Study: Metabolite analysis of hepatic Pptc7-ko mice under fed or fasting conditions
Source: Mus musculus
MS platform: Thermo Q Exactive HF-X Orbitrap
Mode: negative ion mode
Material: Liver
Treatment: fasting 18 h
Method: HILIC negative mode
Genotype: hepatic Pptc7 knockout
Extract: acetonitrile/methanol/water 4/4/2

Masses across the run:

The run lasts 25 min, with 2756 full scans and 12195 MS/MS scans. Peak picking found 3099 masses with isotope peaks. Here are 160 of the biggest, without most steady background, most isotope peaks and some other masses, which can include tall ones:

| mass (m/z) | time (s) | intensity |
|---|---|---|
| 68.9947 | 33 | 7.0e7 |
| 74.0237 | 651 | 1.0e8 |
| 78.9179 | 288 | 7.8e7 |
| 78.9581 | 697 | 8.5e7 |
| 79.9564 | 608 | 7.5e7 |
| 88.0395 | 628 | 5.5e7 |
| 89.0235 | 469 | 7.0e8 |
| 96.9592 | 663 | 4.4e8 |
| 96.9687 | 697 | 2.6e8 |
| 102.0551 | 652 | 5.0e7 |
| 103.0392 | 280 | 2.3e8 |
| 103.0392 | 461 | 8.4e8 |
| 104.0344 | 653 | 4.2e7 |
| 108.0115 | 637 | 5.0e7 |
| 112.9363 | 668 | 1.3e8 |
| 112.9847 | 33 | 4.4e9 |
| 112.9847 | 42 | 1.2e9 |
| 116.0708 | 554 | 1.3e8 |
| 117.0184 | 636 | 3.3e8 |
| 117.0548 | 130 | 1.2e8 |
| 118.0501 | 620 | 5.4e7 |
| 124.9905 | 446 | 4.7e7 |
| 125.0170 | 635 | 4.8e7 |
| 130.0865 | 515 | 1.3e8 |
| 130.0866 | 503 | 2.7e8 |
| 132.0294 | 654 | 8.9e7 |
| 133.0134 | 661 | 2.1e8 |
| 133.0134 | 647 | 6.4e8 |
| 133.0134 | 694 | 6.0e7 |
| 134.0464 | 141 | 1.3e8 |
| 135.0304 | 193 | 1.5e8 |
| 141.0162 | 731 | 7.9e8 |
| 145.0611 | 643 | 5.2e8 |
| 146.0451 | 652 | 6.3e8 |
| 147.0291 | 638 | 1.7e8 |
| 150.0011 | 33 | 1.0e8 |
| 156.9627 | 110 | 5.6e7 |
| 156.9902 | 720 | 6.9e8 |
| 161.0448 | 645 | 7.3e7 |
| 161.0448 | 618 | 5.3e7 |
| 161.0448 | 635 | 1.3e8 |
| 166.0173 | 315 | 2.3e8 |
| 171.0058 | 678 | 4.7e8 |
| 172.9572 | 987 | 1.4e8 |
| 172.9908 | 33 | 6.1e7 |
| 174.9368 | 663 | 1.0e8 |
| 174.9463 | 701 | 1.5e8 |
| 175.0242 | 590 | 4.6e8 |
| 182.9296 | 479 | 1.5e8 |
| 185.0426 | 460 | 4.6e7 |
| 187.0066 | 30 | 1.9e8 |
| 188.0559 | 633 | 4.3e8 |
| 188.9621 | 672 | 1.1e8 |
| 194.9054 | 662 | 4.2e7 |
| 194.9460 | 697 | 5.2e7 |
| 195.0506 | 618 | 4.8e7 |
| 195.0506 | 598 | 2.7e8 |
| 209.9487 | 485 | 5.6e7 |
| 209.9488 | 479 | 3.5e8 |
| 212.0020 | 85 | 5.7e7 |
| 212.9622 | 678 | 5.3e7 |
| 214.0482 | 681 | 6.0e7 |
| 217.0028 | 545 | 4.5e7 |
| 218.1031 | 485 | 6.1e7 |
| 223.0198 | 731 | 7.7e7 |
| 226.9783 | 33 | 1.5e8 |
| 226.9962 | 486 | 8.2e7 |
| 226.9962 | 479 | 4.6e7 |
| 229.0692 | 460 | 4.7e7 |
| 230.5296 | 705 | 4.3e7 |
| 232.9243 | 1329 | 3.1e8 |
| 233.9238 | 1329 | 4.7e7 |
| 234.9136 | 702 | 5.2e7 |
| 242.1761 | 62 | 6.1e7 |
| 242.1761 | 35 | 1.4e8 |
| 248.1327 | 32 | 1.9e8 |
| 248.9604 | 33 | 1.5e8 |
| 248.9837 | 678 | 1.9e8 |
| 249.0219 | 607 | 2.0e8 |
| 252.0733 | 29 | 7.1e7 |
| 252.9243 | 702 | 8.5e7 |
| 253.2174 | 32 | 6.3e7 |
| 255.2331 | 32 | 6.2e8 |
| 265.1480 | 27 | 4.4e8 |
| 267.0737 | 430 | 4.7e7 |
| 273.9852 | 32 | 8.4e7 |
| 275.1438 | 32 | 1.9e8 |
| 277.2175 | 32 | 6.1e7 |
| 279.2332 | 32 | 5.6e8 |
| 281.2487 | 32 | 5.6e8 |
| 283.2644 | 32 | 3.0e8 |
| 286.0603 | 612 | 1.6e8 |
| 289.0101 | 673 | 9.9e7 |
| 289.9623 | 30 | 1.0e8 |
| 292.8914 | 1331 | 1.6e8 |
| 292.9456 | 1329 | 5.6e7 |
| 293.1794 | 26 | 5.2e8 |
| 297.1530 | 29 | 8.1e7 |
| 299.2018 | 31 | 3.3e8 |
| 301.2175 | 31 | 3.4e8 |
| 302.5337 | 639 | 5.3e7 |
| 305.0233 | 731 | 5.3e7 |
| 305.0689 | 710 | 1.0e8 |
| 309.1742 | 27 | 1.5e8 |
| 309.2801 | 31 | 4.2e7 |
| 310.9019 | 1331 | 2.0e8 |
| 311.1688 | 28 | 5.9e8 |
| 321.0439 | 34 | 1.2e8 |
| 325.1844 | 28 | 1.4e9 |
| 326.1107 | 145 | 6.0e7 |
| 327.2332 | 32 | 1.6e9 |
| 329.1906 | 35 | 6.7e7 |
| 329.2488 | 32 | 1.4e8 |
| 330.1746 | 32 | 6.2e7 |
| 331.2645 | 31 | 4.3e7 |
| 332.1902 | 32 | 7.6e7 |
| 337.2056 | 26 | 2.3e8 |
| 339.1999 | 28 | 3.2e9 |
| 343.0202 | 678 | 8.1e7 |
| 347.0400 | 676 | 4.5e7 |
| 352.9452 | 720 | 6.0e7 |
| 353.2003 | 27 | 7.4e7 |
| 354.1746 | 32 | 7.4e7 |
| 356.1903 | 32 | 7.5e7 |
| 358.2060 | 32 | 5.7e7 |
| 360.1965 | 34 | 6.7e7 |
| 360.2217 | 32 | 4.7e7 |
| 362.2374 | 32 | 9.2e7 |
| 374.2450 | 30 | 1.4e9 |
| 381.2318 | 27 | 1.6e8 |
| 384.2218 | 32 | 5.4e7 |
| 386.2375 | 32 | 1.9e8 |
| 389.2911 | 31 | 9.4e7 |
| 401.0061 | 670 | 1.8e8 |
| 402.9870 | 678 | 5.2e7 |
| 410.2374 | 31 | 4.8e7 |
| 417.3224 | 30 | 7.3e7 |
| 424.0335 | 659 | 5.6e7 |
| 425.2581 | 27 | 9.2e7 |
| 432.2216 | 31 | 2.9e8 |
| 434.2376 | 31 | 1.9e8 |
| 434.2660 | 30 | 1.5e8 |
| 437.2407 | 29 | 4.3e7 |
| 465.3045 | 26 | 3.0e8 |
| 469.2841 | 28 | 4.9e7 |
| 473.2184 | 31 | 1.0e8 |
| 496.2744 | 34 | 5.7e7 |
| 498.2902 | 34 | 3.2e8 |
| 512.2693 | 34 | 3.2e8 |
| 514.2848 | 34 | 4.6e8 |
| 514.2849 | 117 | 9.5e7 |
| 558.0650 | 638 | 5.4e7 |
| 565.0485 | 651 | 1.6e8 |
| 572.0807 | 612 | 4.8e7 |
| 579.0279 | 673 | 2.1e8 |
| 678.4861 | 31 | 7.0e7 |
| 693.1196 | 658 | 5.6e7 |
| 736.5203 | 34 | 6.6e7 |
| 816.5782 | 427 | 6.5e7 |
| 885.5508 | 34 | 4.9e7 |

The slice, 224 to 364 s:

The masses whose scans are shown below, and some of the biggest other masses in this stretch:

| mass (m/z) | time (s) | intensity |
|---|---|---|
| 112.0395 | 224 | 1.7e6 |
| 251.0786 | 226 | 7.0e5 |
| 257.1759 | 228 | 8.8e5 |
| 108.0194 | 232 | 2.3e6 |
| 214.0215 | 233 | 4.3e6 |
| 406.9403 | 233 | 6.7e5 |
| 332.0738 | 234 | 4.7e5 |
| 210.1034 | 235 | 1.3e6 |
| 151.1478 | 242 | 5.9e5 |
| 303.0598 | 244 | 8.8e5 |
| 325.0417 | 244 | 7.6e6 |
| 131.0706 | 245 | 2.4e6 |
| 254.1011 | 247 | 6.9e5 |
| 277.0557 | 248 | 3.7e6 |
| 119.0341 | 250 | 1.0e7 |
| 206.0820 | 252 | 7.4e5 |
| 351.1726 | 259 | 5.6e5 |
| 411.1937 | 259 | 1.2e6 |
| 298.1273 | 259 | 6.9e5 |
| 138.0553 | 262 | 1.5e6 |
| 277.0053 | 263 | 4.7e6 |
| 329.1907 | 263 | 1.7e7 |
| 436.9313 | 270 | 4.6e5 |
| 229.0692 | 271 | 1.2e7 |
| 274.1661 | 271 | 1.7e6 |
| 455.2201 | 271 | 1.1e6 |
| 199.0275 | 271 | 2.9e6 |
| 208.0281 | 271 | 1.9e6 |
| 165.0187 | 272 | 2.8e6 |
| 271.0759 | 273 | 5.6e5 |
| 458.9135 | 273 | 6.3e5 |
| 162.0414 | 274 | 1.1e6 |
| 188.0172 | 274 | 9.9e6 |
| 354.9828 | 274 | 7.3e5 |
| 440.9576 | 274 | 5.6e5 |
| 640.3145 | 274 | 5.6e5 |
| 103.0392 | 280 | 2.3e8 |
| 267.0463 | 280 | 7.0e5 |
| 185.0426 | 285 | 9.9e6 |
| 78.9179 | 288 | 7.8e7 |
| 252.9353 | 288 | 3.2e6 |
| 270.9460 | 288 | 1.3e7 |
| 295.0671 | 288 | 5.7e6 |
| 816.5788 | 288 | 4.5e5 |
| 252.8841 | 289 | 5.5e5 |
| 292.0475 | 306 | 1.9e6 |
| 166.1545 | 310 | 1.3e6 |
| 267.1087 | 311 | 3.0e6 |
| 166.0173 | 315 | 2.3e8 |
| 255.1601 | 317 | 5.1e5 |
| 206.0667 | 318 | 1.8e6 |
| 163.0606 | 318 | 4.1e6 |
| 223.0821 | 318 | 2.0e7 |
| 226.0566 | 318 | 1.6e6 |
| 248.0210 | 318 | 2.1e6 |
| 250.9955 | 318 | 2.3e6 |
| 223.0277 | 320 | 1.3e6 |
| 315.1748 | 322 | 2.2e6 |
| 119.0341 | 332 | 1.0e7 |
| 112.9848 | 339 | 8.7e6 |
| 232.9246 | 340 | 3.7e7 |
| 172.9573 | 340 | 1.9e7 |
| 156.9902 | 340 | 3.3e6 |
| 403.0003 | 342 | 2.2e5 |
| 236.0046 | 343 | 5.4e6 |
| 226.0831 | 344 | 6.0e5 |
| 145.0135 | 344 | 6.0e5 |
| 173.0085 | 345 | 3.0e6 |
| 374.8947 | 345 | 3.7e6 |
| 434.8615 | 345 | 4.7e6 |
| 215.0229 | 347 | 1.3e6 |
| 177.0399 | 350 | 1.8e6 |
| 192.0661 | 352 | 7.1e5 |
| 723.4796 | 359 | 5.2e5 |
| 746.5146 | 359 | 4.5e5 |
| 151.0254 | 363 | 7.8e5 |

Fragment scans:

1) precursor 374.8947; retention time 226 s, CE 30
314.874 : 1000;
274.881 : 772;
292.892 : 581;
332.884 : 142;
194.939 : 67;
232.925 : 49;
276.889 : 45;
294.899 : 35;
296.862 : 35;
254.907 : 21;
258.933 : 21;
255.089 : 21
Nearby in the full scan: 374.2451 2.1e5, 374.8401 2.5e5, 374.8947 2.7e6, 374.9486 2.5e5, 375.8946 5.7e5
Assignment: Likely inorganic or metal-containing ion.

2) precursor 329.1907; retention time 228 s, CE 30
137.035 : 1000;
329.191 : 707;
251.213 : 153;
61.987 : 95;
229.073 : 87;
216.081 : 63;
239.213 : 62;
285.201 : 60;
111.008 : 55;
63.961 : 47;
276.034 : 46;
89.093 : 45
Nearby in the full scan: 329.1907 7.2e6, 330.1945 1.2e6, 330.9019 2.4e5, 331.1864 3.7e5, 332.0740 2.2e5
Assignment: Formula candidates: C16H29N2O3S-, score 0.86. Top candidate: [M-H]- of C16H30N2O3S. If C16H29N2O3S-: peaks explained: 251.213 C15H27N2O-, 239.213 C14H27N2O-, 137.035 C6H5N2O2-, 111.008 C5H3O3-.

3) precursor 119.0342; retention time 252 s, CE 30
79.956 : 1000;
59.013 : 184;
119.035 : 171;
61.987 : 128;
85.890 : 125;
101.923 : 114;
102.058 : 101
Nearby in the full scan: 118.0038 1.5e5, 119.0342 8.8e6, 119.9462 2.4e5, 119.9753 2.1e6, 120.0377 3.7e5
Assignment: Neutral losses: C2H4O2 to 59.013.

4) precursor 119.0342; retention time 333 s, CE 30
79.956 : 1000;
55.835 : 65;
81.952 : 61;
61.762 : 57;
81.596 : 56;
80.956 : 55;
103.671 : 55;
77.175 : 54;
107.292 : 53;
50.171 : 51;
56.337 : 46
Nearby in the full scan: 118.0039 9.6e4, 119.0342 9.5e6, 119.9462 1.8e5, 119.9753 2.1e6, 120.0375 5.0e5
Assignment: Ion formula probably C4H7O4-. A better scan would help confirm this. Much of the strong signal is not assigned to this ion.

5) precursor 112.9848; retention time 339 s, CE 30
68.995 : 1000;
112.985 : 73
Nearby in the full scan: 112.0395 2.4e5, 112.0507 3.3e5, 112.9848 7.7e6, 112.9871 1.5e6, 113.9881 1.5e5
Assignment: Likely Trifluoroacetic acid, O=C(O)C(F)(F)F (C2HF3O2, [M-H]-). A better scan would help confirm this.
Chance of each structure for C2HF3O2 [M-H]-:
Trifluoroacetic acid, O=C(O)C(F)(F)F 0.77
something else 0.23
Peaks:
68.995 CF3- (loss of CO2)
112.985 precursor

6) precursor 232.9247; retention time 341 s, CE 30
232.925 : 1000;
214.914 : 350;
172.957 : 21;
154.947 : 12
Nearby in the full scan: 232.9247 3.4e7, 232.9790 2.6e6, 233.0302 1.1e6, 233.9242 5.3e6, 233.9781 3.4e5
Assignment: Likely inorganic or metal-containing ion.

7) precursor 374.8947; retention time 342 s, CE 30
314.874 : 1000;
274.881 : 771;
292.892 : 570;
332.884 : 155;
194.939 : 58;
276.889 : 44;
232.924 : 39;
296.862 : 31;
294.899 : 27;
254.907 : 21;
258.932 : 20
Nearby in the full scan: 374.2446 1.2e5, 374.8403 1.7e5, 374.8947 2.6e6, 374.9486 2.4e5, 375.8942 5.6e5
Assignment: Likely inorganic or metal-containing ion.

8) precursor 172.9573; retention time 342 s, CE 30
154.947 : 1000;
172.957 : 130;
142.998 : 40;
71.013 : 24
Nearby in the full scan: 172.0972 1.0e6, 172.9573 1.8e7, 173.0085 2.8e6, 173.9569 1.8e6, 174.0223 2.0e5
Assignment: Likely inorganic or metal-containing ion.

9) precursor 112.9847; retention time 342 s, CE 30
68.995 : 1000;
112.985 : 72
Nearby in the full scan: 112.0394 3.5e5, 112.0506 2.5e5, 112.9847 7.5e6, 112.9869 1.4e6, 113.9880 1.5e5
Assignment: Likely Trifluoroacetic acid, O=C(O)C(F)(F)F (C2HF3O2, [M-H]-). Likely class: Carboxylic acids and derivatives. A better scan would help confirm this.
Chance of each structure for C2HF3O2 [M-H]-:
Trifluoroacetic acid, O=C(O)C(F)(F)F 0.77
something else 0.23
Peaks:
68.995 CF3- (loss of CO2)
112.985 precursor

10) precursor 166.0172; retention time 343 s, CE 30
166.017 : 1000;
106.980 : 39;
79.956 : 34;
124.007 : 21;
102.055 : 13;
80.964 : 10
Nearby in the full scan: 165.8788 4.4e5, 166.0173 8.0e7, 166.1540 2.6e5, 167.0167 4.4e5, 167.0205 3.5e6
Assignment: Likely N-Acetyltaurine, CC(=O)NCCS(=O)(=O)O (C4H9NO4S, [M-H]-).
Chance of each structure for C4H9NO4S [M-H]-:
N-Acetyltaurine, CC(=O)NCCS(=O)(=O)O 0.75
something else 0.25
Peaks:
80.964 HO3S- (loss of C4H7NO)
102.055 C4H8NO2- (loss of O2S)
106.980 C2H3O3S- (loss of C2H5NO)
124.007 C2H6NO3S- taurine
166.017 precursor

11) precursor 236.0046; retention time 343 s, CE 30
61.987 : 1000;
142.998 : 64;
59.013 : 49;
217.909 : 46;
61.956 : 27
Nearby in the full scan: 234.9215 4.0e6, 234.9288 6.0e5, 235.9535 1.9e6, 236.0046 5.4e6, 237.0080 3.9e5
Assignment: Formula candidates: C6H6NO9-, score 0.67; C7H10NO4S2-, score 0.33. If C6H6NO9-: fragment formulas: 142.998 C5H3O5-, 59.013 C2H3O2-.

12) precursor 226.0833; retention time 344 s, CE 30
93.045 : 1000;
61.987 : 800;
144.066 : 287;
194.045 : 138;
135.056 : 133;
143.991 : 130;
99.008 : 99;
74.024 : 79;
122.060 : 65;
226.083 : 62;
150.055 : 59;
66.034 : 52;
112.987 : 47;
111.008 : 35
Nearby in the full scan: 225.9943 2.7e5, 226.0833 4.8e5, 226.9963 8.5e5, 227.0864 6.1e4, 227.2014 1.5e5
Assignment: Formula candidates: C9H12N3O4-, score 0.75. If C9H12N3O4-: fragments: 150.055 C8H8NO2-, 144.066 C6H10NO3-, 135.056 C7H7N2O-, 122.060 C7H8NO-, 112.987 C4HO4-, 99.008 C4H3O3-, 93.045 C5H5N2-, 74.024 C2H4NO2-, 66.034 C4H4N-. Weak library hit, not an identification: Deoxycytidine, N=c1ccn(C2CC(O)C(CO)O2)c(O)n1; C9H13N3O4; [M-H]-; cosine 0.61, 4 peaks.

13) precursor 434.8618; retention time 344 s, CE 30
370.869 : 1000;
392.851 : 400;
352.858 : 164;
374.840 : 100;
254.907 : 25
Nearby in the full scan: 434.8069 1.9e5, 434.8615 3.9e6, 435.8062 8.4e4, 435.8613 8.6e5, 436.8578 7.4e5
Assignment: Likely inorganic or metal-containing ion.

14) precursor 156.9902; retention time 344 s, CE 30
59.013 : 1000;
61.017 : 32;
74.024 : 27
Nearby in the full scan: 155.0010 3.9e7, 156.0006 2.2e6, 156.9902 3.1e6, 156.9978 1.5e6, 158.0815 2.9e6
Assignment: Neutral losses: H3PO4 to 59.013.

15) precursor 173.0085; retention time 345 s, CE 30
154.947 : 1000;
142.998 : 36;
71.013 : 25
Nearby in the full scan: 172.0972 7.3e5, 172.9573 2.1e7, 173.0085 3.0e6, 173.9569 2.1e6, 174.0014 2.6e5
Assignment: Ion formula probably C6H5O6-. The call may need more than this one scan. Much of the strong signal is not assigned to this ion. The spectrum may be mixed.

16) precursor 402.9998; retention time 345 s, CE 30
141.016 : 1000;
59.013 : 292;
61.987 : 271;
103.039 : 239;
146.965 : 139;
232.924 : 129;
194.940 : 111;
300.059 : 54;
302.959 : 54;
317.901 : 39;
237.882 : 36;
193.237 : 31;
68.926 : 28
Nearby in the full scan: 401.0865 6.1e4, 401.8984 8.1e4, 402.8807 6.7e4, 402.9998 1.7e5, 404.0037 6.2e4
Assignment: Reads as salt cluster ion (C8H15O12PNa3-).

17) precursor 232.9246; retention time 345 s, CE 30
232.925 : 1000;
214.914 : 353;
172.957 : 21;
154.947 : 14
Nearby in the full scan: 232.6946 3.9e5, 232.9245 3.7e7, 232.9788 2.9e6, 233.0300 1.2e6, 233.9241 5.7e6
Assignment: Likely inorganic or metal-containing ion.

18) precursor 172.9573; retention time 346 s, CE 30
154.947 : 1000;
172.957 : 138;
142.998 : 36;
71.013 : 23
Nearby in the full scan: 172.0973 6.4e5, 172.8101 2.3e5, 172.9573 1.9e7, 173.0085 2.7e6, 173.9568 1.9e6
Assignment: Likely inorganic or metal-containing ion.

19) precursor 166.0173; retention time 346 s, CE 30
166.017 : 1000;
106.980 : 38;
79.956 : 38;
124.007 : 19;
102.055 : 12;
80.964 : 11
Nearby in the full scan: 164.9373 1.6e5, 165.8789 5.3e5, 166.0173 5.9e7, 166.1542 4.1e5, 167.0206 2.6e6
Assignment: Likely N-Acetyltaurine, CC(=O)NCCS(=O)(=O)O (C4H9NO4S, [M-H]-). Likely class: Organic sulfonic acids and derivatives.
Chance of each structure for C4H9NO4S [M-H]-:
N-Acetyltaurine, CC(=O)NCCS(=O)(=O)O 0.75
something else 0.25
Peaks:
80.964 HO3S- (loss of C4H7NO)
102.055 C4H8NO2- (loss of O2S)
106.980 C2H3O3S- (loss of C2H5NO)
124.007 C2H6NO3S- taurine
166.017 precursor

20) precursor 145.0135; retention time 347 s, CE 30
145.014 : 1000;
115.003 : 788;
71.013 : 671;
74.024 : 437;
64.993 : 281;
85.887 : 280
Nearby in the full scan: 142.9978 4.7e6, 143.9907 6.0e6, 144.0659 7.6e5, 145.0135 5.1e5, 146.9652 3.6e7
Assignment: Ion formula probably C5H5O5-.
Peaks:
71.013 C3H3O2- (loss of C2H2O3)
115.003 C4H3O4- (loss of CH2O)
145.014 precursor

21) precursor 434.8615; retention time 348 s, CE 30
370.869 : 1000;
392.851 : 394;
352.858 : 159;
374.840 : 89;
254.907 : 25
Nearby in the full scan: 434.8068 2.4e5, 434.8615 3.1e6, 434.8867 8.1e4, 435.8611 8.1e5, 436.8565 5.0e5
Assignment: Likely inorganic or metal-containing ion.

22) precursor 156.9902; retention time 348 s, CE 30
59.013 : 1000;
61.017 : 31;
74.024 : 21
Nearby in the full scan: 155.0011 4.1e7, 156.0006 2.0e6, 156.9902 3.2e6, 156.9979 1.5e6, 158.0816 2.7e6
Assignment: Neutral losses: H3PO4 to 59.013.

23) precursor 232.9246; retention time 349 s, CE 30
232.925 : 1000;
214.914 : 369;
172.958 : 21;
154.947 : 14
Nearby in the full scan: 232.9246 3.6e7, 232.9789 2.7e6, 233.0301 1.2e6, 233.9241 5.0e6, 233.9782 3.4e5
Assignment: Likely inorganic or metal-containing ion.

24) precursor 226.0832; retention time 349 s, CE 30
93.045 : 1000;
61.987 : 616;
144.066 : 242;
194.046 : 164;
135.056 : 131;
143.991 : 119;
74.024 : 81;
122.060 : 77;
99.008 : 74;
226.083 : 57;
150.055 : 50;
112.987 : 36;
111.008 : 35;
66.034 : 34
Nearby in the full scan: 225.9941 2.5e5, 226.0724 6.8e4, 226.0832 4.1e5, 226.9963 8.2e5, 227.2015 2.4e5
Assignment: Ion formula probably C9H12N3O4-. The call may need more than this one scan.
Peaks:
74.024 C2H4NO2-
93.045 C5H5N2-
99.008 C4H3O3-
122.060 C7H8NO-
135.056 C7H7N2O- (loss of C2H5NO3)
144.066 C6H10NO3- (loss of C3H2N2O)
150.055 C8H8NO2- (loss of CH4N2O2)
226.083 precursor

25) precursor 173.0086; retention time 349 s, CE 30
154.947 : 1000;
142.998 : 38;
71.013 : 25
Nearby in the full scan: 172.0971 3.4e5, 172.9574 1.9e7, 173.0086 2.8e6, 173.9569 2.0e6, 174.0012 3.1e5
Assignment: Ion formula probably C6H5O6-. The call may need more than this one scan. Much of the strong signal is not assigned to this ion. The spectrum may be mixed.

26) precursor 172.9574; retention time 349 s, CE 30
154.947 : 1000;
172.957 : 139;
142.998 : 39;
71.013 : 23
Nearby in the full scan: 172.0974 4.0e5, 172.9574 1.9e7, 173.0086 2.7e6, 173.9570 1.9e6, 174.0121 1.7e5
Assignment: Likely inorganic or metal-containing ion.

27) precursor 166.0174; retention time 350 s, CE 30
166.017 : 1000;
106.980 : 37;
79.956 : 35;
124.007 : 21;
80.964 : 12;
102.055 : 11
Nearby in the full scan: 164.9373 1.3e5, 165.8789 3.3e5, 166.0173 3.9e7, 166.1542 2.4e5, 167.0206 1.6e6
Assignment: Likely N-Acetyltaurine, CC(=O)NCCS(=O)(=O)O (C4H9NO4S, [M-H]-).
Chance of each structure for C4H9NO4S [M-H]-:
N-Acetyltaurine, CC(=O)NCCS(=O)(=O)O 0.75
something else 0.25
Peaks:
80.964 HO3S- (loss of C4H7NO)
102.055 C4H8NO2- (loss of O2S)
106.980 C2H3O3S- (loss of C2H5NO)
124.007 C2H6NO3S- taurine
166.017 precursor

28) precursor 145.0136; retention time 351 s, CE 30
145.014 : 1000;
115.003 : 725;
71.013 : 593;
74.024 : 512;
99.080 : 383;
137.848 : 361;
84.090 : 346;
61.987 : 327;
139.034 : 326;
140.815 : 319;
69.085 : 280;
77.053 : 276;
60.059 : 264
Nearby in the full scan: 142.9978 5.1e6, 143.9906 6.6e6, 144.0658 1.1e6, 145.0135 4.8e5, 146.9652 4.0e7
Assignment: Ion formula probably C5H5O5-.

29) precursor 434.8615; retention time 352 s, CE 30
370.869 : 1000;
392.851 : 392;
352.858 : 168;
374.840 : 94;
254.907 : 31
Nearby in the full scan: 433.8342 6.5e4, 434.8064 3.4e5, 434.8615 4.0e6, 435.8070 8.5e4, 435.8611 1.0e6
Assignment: Likely inorganic or metal-containing ion.

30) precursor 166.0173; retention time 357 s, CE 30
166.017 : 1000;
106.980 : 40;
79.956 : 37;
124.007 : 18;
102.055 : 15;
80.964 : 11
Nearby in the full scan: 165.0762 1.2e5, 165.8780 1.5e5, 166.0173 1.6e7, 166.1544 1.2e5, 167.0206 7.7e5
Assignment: Likely N-Acetyltaurine, CC(=O)NCCS(=O)(=O)O (C4H9NO4S, [M-H]-).
Chance of each structure for C4H9NO4S [M-H]-:
N-Acetyltaurine, CC(=O)NCCS(=O)(=O)O 0.75
something else 0.25
Peaks:
80.964 HO3S- (loss of C4H7NO)
102.055 C4H8NO2- (loss of O2S)
106.980 C2H3O3S- (loss of C2H5NO)
124.007 C2H6NO3S- taurine
166.017 precursor

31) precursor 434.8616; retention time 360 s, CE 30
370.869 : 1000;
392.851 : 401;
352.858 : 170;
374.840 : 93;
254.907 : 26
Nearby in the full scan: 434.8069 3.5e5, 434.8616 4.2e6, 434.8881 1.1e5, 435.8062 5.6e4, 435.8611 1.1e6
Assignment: Likely inorganic or metal-containing ion.

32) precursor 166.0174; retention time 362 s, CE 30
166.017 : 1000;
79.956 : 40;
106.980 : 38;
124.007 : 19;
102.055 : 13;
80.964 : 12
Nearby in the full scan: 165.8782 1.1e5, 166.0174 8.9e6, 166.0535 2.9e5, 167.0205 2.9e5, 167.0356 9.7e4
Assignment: Likely N-Acetyltaurine, CC(=O)NCCS(=O)(=O)O (C4H9NO4S, [M-H]-).
Chance of each structure for C4H9NO4S [M-H]-:
N-Acetyltaurine, CC(=O)NCCS(=O)(=O)O 0.75
something else 0.25
Peaks:
80.964 HO3S- (loss of C4H7NO)
102.055 C4H8NO2- (loss of O2S)
106.980 C2H3O3S- (loss of C2H5NO)
124.007 C2H6NO3S- taurine
166.017 precursor

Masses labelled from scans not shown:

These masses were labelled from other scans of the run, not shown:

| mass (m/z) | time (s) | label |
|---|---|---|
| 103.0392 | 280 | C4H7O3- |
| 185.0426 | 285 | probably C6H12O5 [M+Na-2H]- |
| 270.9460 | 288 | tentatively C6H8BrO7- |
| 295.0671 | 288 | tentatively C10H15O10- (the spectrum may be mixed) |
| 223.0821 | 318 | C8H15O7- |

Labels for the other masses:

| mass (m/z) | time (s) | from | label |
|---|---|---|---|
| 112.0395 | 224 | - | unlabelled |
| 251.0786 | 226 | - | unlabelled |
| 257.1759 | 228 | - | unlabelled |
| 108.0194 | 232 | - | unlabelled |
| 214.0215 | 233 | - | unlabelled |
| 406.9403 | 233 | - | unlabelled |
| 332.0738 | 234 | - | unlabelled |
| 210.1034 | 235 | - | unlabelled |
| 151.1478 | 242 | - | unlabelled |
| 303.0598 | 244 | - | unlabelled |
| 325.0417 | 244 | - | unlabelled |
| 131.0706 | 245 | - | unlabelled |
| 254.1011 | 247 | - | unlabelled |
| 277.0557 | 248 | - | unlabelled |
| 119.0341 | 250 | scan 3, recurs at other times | unlabelled (perhaps background, or a peak's tail) |
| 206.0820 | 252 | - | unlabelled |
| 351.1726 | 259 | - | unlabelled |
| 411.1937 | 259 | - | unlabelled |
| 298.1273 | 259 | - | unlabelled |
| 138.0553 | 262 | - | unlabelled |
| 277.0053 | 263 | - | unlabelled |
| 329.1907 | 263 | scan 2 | unlabelled |
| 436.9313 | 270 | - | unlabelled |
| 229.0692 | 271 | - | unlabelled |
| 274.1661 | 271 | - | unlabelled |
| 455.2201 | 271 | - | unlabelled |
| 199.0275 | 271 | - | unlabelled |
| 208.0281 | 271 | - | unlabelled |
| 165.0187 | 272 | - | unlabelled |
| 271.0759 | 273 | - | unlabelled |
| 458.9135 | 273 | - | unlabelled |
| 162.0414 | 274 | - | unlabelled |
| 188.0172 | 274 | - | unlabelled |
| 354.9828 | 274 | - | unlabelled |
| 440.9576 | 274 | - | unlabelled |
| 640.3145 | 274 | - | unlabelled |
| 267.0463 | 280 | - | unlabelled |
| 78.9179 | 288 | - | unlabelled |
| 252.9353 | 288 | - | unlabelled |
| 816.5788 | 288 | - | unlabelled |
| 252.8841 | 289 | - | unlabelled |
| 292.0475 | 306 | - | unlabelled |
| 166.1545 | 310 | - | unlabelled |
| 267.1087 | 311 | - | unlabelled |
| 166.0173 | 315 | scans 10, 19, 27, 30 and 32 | likely N-Acetyltaurine, C4H9NO4S [M-H]- |
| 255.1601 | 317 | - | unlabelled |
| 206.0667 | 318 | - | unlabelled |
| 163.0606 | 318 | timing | probably [M-H]- of the molecule that gives 223.0821 (C6H12O5) |
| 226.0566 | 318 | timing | probably [M+NO3]- of the molecule that gives 223.0821 (C6H12O5) |
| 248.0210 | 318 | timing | probably [M-H+CH3COONa]- of the molecule that gives 166.0173 (likely N-Acetyltaurine) |
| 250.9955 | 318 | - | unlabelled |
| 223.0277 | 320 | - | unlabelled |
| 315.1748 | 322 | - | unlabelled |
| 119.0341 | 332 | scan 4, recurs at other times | tentatively C4H7O4- (the spectrum may be mixed) (perhaps background, or a peak's tail) |
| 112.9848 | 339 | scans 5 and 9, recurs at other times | likely Trifluoroacetic acid, C2HF3O2 [M-H]-, usually a lab contaminant (perhaps background, or a peak's tail) |
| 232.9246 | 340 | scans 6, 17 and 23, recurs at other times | probably an inorganic or metal-containing ion (perhaps background, or a peak's tail) |
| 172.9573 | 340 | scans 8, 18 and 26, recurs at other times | probably an inorganic or metal-containing ion (perhaps background, or a peak's tail) |
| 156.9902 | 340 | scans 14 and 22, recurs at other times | unlabelled (perhaps background, or a peak's tail) |
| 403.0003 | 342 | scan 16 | probably a salt cluster ion |
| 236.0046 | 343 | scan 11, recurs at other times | unlabelled (perhaps background, or a peak's tail) |
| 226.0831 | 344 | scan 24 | tentatively C9H12N3O4- |
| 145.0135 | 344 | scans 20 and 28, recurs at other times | tentatively C5H5O5- (perhaps background, or a peak's tail) |
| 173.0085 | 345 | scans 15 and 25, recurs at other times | tentatively C6H5O6- (the spectrum may be mixed) (perhaps background, or a peak's tail) |
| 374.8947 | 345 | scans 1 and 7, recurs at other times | probably an inorganic or metal-containing ion (perhaps background, or a peak's tail) |
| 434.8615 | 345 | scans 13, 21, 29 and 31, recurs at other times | probably an inorganic or metal-containing ion (perhaps background, or a peak's tail) |
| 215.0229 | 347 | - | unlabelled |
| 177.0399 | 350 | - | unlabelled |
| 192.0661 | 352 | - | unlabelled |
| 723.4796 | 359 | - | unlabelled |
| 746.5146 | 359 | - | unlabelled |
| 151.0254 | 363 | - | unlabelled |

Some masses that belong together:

- At 315 s, 2 masses probably come from one molecule, likely N-Acetyltaurine (C4H9NO4S): 166.0173 [M-H]- and 248.0210 [M-H+CH3COONa]-.
- At 318 s, 3 masses probably come from one molecule, C6H12O5: 223.0821 [M+CH3COO]-, 163.0606 [M-H]- and 226.0566 [M+NO3]-.